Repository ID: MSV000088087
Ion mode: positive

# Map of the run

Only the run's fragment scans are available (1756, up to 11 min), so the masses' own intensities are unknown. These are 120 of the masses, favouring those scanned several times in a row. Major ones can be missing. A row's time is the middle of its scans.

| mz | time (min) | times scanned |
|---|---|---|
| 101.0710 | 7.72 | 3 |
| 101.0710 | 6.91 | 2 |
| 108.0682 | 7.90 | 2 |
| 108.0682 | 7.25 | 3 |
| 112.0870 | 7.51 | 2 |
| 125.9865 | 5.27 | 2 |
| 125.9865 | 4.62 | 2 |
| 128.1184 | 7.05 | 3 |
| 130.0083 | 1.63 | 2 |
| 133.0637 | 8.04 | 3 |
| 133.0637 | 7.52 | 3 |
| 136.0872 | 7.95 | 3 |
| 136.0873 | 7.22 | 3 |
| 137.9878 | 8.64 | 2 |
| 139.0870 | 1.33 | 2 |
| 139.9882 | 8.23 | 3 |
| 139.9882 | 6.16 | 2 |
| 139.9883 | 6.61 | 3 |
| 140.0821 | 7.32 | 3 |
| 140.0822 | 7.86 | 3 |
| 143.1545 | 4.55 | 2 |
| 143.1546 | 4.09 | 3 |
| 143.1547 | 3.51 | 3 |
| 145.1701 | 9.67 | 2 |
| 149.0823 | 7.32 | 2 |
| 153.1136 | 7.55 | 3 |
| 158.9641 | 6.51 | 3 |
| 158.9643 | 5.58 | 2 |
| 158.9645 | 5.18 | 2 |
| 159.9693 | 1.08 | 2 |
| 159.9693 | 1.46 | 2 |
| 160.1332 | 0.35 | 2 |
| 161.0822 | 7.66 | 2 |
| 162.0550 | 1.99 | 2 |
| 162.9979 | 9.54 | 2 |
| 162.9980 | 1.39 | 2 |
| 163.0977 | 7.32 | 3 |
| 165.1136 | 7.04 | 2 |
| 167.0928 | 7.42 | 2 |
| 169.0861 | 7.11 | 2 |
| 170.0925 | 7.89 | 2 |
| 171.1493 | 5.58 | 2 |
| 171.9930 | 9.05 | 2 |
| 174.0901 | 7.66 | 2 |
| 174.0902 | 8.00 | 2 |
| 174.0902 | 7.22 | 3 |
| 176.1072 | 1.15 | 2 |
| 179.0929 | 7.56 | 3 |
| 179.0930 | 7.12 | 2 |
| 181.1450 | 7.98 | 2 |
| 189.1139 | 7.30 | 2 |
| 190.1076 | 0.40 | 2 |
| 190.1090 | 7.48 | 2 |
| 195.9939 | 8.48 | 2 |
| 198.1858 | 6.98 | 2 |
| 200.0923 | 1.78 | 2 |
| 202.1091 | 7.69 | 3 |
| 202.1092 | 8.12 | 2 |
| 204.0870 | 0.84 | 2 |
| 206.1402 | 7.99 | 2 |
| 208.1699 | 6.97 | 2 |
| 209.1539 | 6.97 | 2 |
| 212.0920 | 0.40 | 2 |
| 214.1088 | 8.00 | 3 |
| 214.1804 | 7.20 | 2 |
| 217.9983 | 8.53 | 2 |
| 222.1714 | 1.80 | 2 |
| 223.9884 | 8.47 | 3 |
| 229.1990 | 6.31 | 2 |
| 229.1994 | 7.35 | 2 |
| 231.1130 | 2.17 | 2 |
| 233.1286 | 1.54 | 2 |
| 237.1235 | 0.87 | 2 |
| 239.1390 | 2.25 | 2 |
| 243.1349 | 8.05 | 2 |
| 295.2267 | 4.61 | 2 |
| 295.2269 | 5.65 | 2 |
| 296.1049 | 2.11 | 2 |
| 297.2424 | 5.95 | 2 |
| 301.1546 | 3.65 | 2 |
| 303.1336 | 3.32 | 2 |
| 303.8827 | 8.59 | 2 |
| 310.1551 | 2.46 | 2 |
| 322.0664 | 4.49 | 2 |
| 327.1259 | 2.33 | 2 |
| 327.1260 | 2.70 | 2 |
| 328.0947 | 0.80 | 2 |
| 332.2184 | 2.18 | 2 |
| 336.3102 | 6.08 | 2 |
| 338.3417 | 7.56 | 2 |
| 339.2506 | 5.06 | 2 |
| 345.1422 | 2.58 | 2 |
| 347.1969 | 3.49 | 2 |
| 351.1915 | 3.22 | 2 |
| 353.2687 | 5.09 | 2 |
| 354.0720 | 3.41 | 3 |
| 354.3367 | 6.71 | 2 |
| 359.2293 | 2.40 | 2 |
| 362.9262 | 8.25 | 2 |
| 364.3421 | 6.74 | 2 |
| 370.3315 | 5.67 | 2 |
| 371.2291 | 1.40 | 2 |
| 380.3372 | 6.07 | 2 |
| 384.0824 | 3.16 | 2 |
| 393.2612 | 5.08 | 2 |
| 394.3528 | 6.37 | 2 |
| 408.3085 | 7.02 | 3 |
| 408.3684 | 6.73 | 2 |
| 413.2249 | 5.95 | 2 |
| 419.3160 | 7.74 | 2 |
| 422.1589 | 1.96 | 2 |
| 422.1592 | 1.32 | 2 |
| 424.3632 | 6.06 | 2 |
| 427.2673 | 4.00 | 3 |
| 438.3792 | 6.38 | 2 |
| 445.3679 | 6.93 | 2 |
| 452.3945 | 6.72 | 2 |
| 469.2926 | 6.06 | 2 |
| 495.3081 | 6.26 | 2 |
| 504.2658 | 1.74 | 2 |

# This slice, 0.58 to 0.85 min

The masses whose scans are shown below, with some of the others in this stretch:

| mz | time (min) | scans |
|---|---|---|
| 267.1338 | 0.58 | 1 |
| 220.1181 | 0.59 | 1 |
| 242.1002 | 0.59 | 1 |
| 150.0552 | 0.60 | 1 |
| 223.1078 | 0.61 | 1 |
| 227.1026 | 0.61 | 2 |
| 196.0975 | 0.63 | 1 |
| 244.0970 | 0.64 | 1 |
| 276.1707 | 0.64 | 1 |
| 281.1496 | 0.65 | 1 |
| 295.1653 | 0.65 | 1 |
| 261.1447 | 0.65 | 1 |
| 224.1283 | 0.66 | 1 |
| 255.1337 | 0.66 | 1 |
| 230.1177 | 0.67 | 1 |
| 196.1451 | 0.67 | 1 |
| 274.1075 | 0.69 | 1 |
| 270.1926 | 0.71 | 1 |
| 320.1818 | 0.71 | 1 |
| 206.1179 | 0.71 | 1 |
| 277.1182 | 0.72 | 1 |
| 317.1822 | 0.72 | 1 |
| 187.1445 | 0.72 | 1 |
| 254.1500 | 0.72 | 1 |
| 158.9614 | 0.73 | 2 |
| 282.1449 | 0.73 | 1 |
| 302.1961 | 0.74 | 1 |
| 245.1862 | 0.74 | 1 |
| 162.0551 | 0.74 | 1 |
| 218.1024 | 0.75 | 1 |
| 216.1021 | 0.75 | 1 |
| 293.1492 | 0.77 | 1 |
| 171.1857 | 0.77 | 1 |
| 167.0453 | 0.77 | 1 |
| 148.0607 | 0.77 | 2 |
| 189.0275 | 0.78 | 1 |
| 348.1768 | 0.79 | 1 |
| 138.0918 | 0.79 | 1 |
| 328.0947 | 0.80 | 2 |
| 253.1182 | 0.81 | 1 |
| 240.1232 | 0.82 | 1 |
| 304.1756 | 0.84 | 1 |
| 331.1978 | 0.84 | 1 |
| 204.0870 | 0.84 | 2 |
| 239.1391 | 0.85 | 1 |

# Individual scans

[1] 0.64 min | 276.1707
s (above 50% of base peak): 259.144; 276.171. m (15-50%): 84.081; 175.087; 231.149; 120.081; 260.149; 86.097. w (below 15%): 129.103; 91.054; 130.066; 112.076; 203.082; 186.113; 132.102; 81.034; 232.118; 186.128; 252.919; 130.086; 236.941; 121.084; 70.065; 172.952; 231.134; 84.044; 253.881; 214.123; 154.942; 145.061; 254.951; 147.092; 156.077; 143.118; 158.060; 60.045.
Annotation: Ion formula C15H22N3O2+; adduct and structure open. Class: Carboxylic acids and derivatives.
Chance of each structure for C15H21N3O2 [M+H]+: 3-(4-aminobutyl)-6-benzylpiperazine-2,5-dione, NCCCCC1NC(=O)C(Cc2ccccc2)NC1=O (0.41) | something else (0.59)
Annotated peaks: 70.065: C4H8N+ | 81.034: C5H5O+ loss of C10H17N3O | 84.081: C5H10N+ loss of C10H12N2O2 | 86.097: C5H12N+ loss of C10H10N2O2 | 91.054: C7H7+ loss of C8H15N3O2 | 112.076: C6H10NO+ loss of C9H12N2O | 120.081: C8H10N+ loss of C7H12N2O2 | 129.103: C6H13N2O+ loss of C9H9NO | 130.066: C9H8N+ loss of C6H14N2O2 | 130.086: C6H12NO2+ loss of C9H10N2 | 132.102: C6H14NO2+ loss of C9H8N2 | 175.087: C10H11N2O+ loss of C5H11NO | 186.128: C13H16N+ loss of C2H6N2O2 | 203.082: C11H11N2O2+ loss of C4H11N | 231.149: C14H19N2O+ loss of CH3NO | 259.144: C15H19N2O2+ loss of NH3 | 276.171: C15H22N3O2+ precursor

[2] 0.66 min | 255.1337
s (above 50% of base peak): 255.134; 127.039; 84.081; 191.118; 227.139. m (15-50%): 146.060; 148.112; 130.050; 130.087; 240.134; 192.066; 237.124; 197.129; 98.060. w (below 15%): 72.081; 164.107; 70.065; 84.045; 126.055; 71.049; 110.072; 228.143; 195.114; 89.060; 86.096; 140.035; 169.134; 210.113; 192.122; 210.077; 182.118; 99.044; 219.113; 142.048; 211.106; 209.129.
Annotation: Ion formula C12H19N2O4+; adduct and structure open. Class: Carboxylic acids and derivatives.
Annotated peaks: 70.065: C4H8N+ loss of C8H11NO4 | 71.049: C4H7O+ loss of C8H12N2O3 | 72.081: C4H10N+ loss of C8H9NO4 | 84.045: C4H6NO+ loss of C8H13NO3 | 84.081: C5H10N+ loss of C7H9NO4 | 86.096: C5H12N+ loss of C7H7NO4 | 89.060: C4H9O2+ loss of C8H10N2O2 | 98.060: C5H8NO+ loss of C7H11NO3 | 99.044: C5H7O2+ loss of C7H12N2O2 | 126.055: C6H8NO2+ loss of C6H11NO2 | 127.039: C6H7O3+ loss of C6H12N2O | 130.050: C5H8NO3+ loss of C7H11NO | 130.087: C6H12NO2+ loss of C6H7NO2 | 140.035: C6H6NO3+ loss of C6H13NO | 146.060: C9H8NO+ | 148.112: C10H14N+ loss of C2H5NO4 | 164.107: C10H14NO+ loss of C2H5NO3 | 169.134: C9H17N2O+ loss of C3H2O3 | 182.118: C10H16NO2+ loss of C2H3NO2 | 191.118: C11H15N2O+ loss of CH2O2 + H2O | 192.066: C10H10NO3+ | 195.114: C10H15N2O2+ loss of C2H4O2 | 197.129: C10H17N2O2+ loss of C2H2O2 | 209.129: C11H17N2O2+ loss of CH2O2 | 210.077: C10H12NO4+ loss of C2H7N | 210.113: C11H16NO3+ loss of CH3NO | 219.113: C12H15N2O2+ loss of 2 H2O | 227.139: C11H19N2O3+ loss of CO | 237.124: C12H17N2O3+ loss of H2O | 255.134: C12H19N2O4+ precursor

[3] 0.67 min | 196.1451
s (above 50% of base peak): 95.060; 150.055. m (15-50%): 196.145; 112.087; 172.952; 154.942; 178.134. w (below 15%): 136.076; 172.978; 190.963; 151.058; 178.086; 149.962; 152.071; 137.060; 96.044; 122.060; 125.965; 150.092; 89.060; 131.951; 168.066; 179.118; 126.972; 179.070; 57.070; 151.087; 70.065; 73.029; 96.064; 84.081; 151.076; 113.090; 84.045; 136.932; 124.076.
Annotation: C10H18N3O+; most likely C10H17N3O as [M+H]+. No structure assigned. Class: Fatty Acyls.
Annotated peaks: 57.070: C4H9+ loss of C6H9N3O | 70.065: C4H8N+ loss of C6H10N2O | 95.060: C5H7N2+ loss of C5H11NO | 96.044: C5H6NO+ loss of C5H12N2 | 112.087: C5H10N3+ loss of C5H8O | 122.060: C7H8NO+ loss of C3H10N2 | 136.076: C8H10NO+ loss of C2H8N2 | 150.092: C9H12NO+ loss of CH6N2 | 151.087: C8H11N2O+ loss of C2H7N | 178.134: C10H16N3+ loss of H2O | 179.118: C10H15N2O+ loss of NH3 | 196.145: C10H18N3O+ precursor

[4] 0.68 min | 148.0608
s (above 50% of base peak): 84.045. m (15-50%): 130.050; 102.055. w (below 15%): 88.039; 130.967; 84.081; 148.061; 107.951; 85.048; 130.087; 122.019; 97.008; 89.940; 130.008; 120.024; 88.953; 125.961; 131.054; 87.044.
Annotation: Ion formula C5H10NO4+; adduct and structure open. Class: Carboxylic acids and derivatives. Possibly formed in the source.
Annotated peaks: 84.045: C4H6NO+ loss of CH2O2 + H2O | 88.039: C3H6NO2+ loss of C2H4O2 | 102.055: C4H8NO2+ loss of CH2O2 | 130.050: C5H8NO3+ loss of H2O | 148.061: C5H10NO4+ precursor

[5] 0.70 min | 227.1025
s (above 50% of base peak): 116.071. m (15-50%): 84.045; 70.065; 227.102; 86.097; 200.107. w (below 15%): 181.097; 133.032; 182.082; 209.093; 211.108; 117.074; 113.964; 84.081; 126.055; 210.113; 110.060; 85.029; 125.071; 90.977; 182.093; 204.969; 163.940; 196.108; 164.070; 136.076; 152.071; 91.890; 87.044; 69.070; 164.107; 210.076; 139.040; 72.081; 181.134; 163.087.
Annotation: C10H15N2O4+; most likely C10H14N2O4 as [M+H]+. No structure assigned. Class: Carboxylic acids and derivatives.
Chance of each structure for C10H14N2O4 [M+H]+: PyroGlu-Pro, O=C1CCC(C(=O)N2CCCC2C(=O)O)N1 (0.20) | O=C(O)C1CCC(=O)N1C(=O)C1CCCN1 (0.06) | something else (0.74)
Annotated peaks: 70.065: C4H8N+ loss of C6H7NO4 | 84.045: C4H6NO+ loss of C6H9NO3 | 84.081: C5H10N+ loss of C5H5NO4 | 86.097: C5H12N+ loss of C5H3NO4 | 116.071: C5H10NO2+ loss of C5H5NO2 | 126.055: C6H8NO2+ loss of C4H7NO2 | 181.097: C9H13N2O2+ loss of CH2O2 | 182.082: C9H12NO3+ loss of CH3NO | 209.093: C10H13N2O3+ loss of H2O | 227.102: C10H15N2O4+ precursor

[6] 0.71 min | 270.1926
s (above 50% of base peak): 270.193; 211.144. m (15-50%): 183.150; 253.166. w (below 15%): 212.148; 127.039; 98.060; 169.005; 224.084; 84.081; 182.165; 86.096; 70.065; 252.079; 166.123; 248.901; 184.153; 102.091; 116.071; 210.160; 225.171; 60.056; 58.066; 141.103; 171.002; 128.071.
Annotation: Tentatively cyclo(L-Leu-Arg), CC(C)CC1NC(=O)C(CCCNC(=N)N)NC1=O or a related isomer (C12H23N5O2, [M+H]+). Class: Carboxylic acids and derivatives.
Chance of each structure for C12H23N5O2 [M+H]+: cyclo(L-Leu-Arg), CC(C)CC1NC(=O)C(CCCNC(=N)N)NC1=O (0.36) | CCC(C)C1NC(=O)C(CCCNC(=N)N)NC1=O (in silico) (0.08) | something else (0.56)
Annotated peaks: 70.065: C4H8N+ | 84.081: C5H10N+ loss of C7H14N4O2 | 86.096: C5H12N+ loss of C7H12N4O2 | 98.060: C5H8NO+ loss of C7H16N4O | 182.165: C10H20N3+ loss of C2H4N2O2 | 183.150: C10H19N2O+ loss of C2H5N3O | 211.144: C11H19N2O2+ loss of CH5N3 | 253.166: C12H21N4O2+ loss of NH3 | 270.193: C12H24N5O2+ precursor

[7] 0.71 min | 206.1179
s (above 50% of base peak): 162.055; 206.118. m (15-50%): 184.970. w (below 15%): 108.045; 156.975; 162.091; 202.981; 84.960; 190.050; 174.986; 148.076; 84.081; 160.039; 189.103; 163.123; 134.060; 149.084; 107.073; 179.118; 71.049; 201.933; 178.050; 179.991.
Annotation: C12H16NO2+; most likely C12H15NO2 as [M+H]+. No structure assigned. This scan alone may not settle the call.
Chance of each structure for C12H17NO3 [M+H-H2O]+: Bucetin, CCOc1ccc(NC(=O)CC(C)O)cc1 (0.12) | something else (0.88)
Annotated peaks: 108.045: C6H6NO+ loss of C6H10O | 162.055: C9H8NO2+ loss of C3H8 | 162.091: C10H12NO+ loss of C2H4O | 206.118: C12H16NO2+ precursor

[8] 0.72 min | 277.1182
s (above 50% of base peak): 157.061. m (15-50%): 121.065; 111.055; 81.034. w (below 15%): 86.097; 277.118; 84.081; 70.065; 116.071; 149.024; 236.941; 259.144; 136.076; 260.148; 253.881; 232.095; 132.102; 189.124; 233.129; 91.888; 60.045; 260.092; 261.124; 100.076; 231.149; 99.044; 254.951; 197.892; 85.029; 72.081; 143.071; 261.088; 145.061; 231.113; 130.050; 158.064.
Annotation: Ion formula C14H17N2O4+; adduct and structure open.
Annotated peaks: 60.045: C2H6NO+ | 70.065: C4H8N+ | 81.034: C5H5O+ loss of C9H12N2O3 | 84.081: C5H10N+ loss of C9H7NO4 | 86.097: C5H12N+ loss of C9H5NO4 | 111.055: C5H7N2O+ loss of C9H10O3 | 116.071: C5H10NO2+ loss of C9H7NO2 | 121.065: C8H9O+ loss of C6H8N2O3 | 136.076: C8H10NO+ loss of C6H7NO3 | 149.024: C8H5O3+ loss of C6H12N2O | 157.061: C6H9N2O3+ loss of C8H8O | 233.129: C13H17N2O2+ loss of CO2 | 260.092: C14H14NO4+ loss of NH3 | 277.118: C14H17N2O4+ precursor

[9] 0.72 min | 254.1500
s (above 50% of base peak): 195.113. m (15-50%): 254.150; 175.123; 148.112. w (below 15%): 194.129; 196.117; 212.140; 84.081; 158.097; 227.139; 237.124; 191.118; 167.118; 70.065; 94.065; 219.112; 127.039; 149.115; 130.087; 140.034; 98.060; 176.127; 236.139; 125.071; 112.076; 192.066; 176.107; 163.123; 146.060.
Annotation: Best ion formula, uncertain: C12H20N3O3+.
Annotated peaks: 70.065: C4H8N+ loss of C8H12N2O3 | 84.081: C5H10N+ loss of C7H10N2O3 | 148.112: C10H14N+ loss of C2H6N2O3 | 158.097: C11H12N+ | 167.118: C9H15N2O+ loss of C3H5NO2 | 175.123: C11H15N2+ loss of CH5NO3 | 191.118: C11H15N2O+ loss of CH5NO2 | 194.129: C10H16N3O+ loss of C2H4O2 | 195.113: C10H15N2O2+ loss of C2H5NO | 212.140: C10H18N3O2+ loss of C2H2O | 227.139: C11H19N2O3+ loss of HCN | 237.124: C12H17N2O3+ loss of NH3 | 254.150: C12H20N3O3+ precursor

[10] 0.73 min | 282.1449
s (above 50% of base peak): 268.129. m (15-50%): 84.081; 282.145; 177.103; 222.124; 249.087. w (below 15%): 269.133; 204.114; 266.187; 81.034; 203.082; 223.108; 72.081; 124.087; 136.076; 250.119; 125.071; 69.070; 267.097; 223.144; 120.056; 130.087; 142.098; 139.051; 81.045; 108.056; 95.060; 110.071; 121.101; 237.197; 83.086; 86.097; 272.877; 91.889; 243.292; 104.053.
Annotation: Best ion formula, uncertain: C13H20N3O4+. This spectrum alone may not be enough to confirm it.
Annotated peaks: 69.070: C5H9+ | 72.081: C4H10N+ | 81.034: C5H5O+ | 84.081: C5H10N+ loss of C8H10N2O4 | 124.087: C6H10N3+ loss of C7H10O4 | 125.071: C6H9N2O+ loss of C7H11NO3 | 136.076: C8H10NO+ loss of C5H10N2O3 | 177.103: C10H13N2O+ loss of C3H7NO3 | 203.082: C11H11N2O2+ | 204.114: C11H14N3O+ loss of C2H6O3 | 222.124: C11H16N3O2+ loss of C2H4O2 | 223.108: C11H15N2O3+ loss of C2H5NO | 223.144: C12H19N2O2+ loss of CHNO2 | 250.119: C12H16N3O3+ loss of CH4O | 268.129: C12H18N3O4+ loss of CH2 | 282.145: C13H20N3O4+ precursor

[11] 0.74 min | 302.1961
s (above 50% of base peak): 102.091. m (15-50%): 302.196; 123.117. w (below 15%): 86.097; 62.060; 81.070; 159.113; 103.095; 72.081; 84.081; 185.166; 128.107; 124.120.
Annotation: [M+H]+ of C15H27NO5; best candidate, uncertain: CC1(C)CC(OC(=O)CCC(=O)O)CC(C)(C)N1CCO.
Chance of each structure for C15H27NO5 [M+H]+: CC1(C)CC(OC(=O)CCC(=O)O)CC(C)(C)N1CCO (0.64) | CC1(C)CC(O)CC(C)(C)N1CCOC(=O)CCC(=O)O (0.05) | CCON1C(C)(C)CC(OC(=O)CCC(=O)O)CC1(C)C (0.04) | CC(O)N1C(C)(C)CC(OC(=O)CCC(=O)O)CC1(C)C (0.03) | something else (0.24)
Annotated peaks: 62.060: C2H8NO+ | 72.081: C4H10N+ | 81.070: C6H9+ | 84.081: C5H10N+ | 86.097: C5H12N+ | 102.091: C5H12NO+ | 123.117: C9H15+ loss of C6H13NO5 | 302.196: C15H28NO5+ precursor

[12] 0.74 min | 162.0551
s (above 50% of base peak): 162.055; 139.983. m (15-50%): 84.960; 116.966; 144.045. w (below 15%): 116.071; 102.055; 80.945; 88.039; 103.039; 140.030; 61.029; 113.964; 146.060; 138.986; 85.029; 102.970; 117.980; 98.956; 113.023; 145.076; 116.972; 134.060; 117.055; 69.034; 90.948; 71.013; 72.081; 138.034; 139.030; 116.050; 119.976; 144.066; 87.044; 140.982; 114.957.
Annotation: Best ion formula, uncertain: C9H8NO2+.

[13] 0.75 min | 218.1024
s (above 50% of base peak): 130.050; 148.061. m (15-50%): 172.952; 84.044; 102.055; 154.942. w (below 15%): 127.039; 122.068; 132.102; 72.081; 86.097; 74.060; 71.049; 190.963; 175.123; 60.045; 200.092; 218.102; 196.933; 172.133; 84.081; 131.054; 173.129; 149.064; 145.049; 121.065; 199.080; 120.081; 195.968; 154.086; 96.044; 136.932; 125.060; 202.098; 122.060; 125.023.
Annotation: Tentatively 2-(butanoylamino)pentanedioic acid, CCCC(=O)NC(CCC(=O)O)C(=O)O or a related isomer (C9H15NO5, [M+H]+). Class: Carboxylic acids and derivatives.
Chance of each structure for C9H15NO5 [M+H]+: 2-(butanoylamino)pentanedioic acid, CCCC(=O)NC(CCC(=O)O)C(=O)O (0.44) | something else (0.56)
Annotated peaks: 60.045: C2H6NO+ loss of C7H10O4 | 71.049: C4H7O+ loss of C5H9NO4 | 72.081: C4H10N+ loss of C5H6O5 | 74.060: C3H8NO+ loss of C6H8O4 | 84.044: C4H6NO+ loss of C5H10O4 | 84.081: C5H10N+ loss of C4H6O5 | 86.097: C5H12N+ loss of C4H4O5 | 96.044: C5H6NO+ loss of C4H10O4 | 102.055: C4H8NO2+ loss of C5H8O3 | 120.081: C8H10N+ | 121.065: C8H9O+ | 127.039: C6H7O3+ loss of C3H9NO2 | 130.050: C5H8NO3+ loss of C4H8O2 | 132.102: C6H14NO2+ loss of C3H2O3 | 145.049: C6H9O4+ loss of C3H7NO | 148.061: C5H10NO4+ loss of C4H6O | 154.086: C8H12NO2+ loss of CH2O2 + H2O | 200.092: C9H14NO4+ loss of H2O | 218.102: C9H16NO5+ precursor

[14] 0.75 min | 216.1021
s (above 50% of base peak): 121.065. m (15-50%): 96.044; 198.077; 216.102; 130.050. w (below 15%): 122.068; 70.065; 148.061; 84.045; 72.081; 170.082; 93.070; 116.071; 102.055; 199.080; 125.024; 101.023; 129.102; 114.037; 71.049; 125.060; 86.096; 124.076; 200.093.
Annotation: Best ion formula, uncertain: C13H14NO2+.
Annotated peaks: 70.065: C4H8N+ loss of C9H6O2 | 84.045: C4H6NO+ loss of C9H8O | 93.070: C7H9+ loss of C6H5NO2 | 96.044: C5H6NO+ loss of C8H8O | 116.071: C5H10NO2+ loss of C8H4 | 121.065: C8H9O+ loss of C5H5NO | 216.102: C13H14NO2+ precursor

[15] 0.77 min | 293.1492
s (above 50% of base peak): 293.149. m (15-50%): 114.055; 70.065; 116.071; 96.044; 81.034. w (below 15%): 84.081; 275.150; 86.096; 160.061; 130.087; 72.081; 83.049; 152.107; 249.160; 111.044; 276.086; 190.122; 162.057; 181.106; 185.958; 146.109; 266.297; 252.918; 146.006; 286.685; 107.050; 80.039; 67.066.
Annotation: Mass differences fit CO2 to 249.160. Fragments with one fitting formula: 160.061 C6H10NO4+, 152.107 C9H14NO+, 130.087 C6H12NO2+, 116.071 C5H10NO2+, 114.055 C5H8NO2+, 111.044 C6H7O2+, 107.050 C7H7O+, 96.044 C5H6NO+, 86.096 C5H12N+, 84.081 C5H10N+, 83.049 C5H7O+, 81.034 C5H5O+, 72.081 C4H10N+, 70.065 C4H8N+. Commonly read as 86.096 (leucine or isoleucine immonium), 84.081 (lysine or pipecolate immonium), 70.065 (proline immonium), though other structures fit. Ranked ion formulas (unconfirmed): C15H21N2O4+ 0.33.

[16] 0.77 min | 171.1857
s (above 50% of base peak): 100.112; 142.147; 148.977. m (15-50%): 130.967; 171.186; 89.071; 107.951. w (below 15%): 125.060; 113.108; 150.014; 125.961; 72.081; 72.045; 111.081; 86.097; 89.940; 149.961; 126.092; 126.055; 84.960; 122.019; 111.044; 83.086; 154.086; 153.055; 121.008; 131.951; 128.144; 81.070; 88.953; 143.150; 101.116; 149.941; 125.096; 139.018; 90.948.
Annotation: C10H23N2+; most likely C10H22N2 as [M+H]+. No structure assigned.
Annotated peaks: 72.081: C4H10N+ loss of C6H13N | 81.070: C6H9+ | 83.086: C6H11+ loss of C4H12N2 | 86.097: C5H12N+ loss of C5H11N | 100.112: C6H14N+ loss of C4H9N | 113.108: C6H13N2+ loss of C4H10 | 128.144: C8H18N+ loss of C2H5N | 171.186: C10H23N2+ precursor

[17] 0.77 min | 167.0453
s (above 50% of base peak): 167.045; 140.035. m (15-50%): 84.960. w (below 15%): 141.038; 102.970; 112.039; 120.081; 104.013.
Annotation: C7H7N2O3+; most likely C7H6N2O3 as [M+H]+. No structure assigned. Class: Pyridines and derivatives.
Chance of each structure for C7H6N2O3 [M+H]+: 6-carbamoylpyridine-2-carboxylic acid, NC(=O)c1cccc(C(=O)O)n1 (0.12) | 2-carbamoylpyridine-4-carboxylic acid, NC(=O)c1cc(C(=O)O)ccn1 (0.08) | something else (0.80)
Annotated peaks: 140.035: C6H6NO3+ loss of HCN | 167.045: C7H7N2O3+ precursor

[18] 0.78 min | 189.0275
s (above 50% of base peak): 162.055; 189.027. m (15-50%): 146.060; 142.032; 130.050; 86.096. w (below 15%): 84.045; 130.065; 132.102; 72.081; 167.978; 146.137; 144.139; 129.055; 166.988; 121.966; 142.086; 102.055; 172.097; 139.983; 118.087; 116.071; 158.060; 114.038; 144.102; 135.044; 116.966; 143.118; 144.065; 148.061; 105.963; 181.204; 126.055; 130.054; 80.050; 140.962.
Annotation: Appears at about the same time as scan 17, and together they fit one molecule, C7H6N2O3, as [M+H]+ there and [M+Na]+ here. The ion is then C7H6N2NaO3+.

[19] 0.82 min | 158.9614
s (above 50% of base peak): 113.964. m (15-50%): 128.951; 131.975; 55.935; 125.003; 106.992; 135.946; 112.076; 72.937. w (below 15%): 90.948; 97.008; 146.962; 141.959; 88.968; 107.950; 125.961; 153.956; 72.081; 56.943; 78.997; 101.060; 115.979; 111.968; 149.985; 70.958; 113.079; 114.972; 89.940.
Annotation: Reads as salt cluster ion.

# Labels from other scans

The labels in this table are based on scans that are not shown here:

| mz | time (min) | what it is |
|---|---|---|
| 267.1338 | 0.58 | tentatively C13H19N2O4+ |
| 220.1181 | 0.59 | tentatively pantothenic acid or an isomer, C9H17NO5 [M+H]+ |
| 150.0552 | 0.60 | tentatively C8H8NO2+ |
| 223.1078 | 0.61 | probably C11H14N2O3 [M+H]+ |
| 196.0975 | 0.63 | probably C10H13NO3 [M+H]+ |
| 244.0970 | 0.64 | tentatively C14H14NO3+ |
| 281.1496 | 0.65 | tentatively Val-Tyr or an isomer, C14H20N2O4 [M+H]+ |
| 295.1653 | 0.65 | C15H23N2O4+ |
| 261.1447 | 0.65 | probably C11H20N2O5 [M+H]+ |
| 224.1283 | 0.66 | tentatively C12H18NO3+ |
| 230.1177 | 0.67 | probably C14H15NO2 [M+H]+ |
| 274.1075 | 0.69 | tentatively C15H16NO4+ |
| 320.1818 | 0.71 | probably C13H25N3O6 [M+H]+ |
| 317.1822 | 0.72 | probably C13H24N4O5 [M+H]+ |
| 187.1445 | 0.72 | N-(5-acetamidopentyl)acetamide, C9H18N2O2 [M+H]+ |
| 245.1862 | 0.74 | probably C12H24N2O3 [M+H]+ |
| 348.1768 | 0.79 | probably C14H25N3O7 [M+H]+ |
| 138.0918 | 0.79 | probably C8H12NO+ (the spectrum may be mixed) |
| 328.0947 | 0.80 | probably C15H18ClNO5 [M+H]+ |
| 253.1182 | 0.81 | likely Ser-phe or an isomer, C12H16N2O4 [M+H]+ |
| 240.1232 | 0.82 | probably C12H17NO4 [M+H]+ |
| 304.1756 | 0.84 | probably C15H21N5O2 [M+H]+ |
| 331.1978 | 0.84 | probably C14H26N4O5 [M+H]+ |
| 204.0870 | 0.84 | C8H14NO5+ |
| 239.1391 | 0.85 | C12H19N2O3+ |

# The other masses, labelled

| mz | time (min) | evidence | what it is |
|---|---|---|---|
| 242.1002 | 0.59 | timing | probably [M+Na]+ of the molecule that gives 220.1181 (tentatively pantothenic acid or an isomer) |
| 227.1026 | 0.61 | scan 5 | probably C10H14N2O4 [M+H]+ |
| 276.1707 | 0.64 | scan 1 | C15H22N3O2+ |
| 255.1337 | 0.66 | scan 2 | C12H19N2O4+ |
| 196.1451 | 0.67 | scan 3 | probably C10H17N3O [M+H]+ |
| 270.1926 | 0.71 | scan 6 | tentatively cyclo(L-Leu-Arg) or an isomer, C12H23N5O2 [M+H]+ |
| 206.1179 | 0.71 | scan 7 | probably C12H15NO2 [M+H]+ |
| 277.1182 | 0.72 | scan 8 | C14H17N2O4+ |
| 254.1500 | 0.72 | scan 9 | tentatively C12H20N3O3+ |
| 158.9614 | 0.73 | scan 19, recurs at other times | probably a salt cluster ion (perhaps background, or a peak's tail) |
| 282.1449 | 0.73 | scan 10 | tentatively C13H20N3O4+ |
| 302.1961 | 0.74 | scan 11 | tentatively CC1(C)CC(OC(=O)CCC(=O)O)CC(C)(C)N1CCO, C15H27NO5 [M+H]+, usually a lab contaminant |
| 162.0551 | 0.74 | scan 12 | tentatively C9H8NO2+ |
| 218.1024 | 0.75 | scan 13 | tentatively 2-(butanoylamino)pentanedioic acid or an isomer, C9H15NO5 [M+H]+ |
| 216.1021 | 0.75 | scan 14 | tentatively C13H14NO2+ |
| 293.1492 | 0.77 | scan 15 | unknown |
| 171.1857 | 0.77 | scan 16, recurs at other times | probably C10H22N2 [M+H]+ (perhaps background, or a peak's tail) |
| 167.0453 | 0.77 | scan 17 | probably C7H6N2O3 [M+H]+ |
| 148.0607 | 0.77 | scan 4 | C5H10NO4+ |
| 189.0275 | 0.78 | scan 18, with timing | probably [M+Na]+ of the molecule that gives 167.0453 (C7H6N2O3) |

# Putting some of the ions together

- At 0.59 min, 2 masses probably come from one molecule, tentatively pantothenic acid or an isomer (C9H17NO5): 220.1181 [M+H]+ and 242.1002 [M+Na]+.
- At 0.77 min, 2 masses probably come from one molecule, C7H6N2O3: 167.0453 [M+H]+ and 189.0275 [M+Na]+.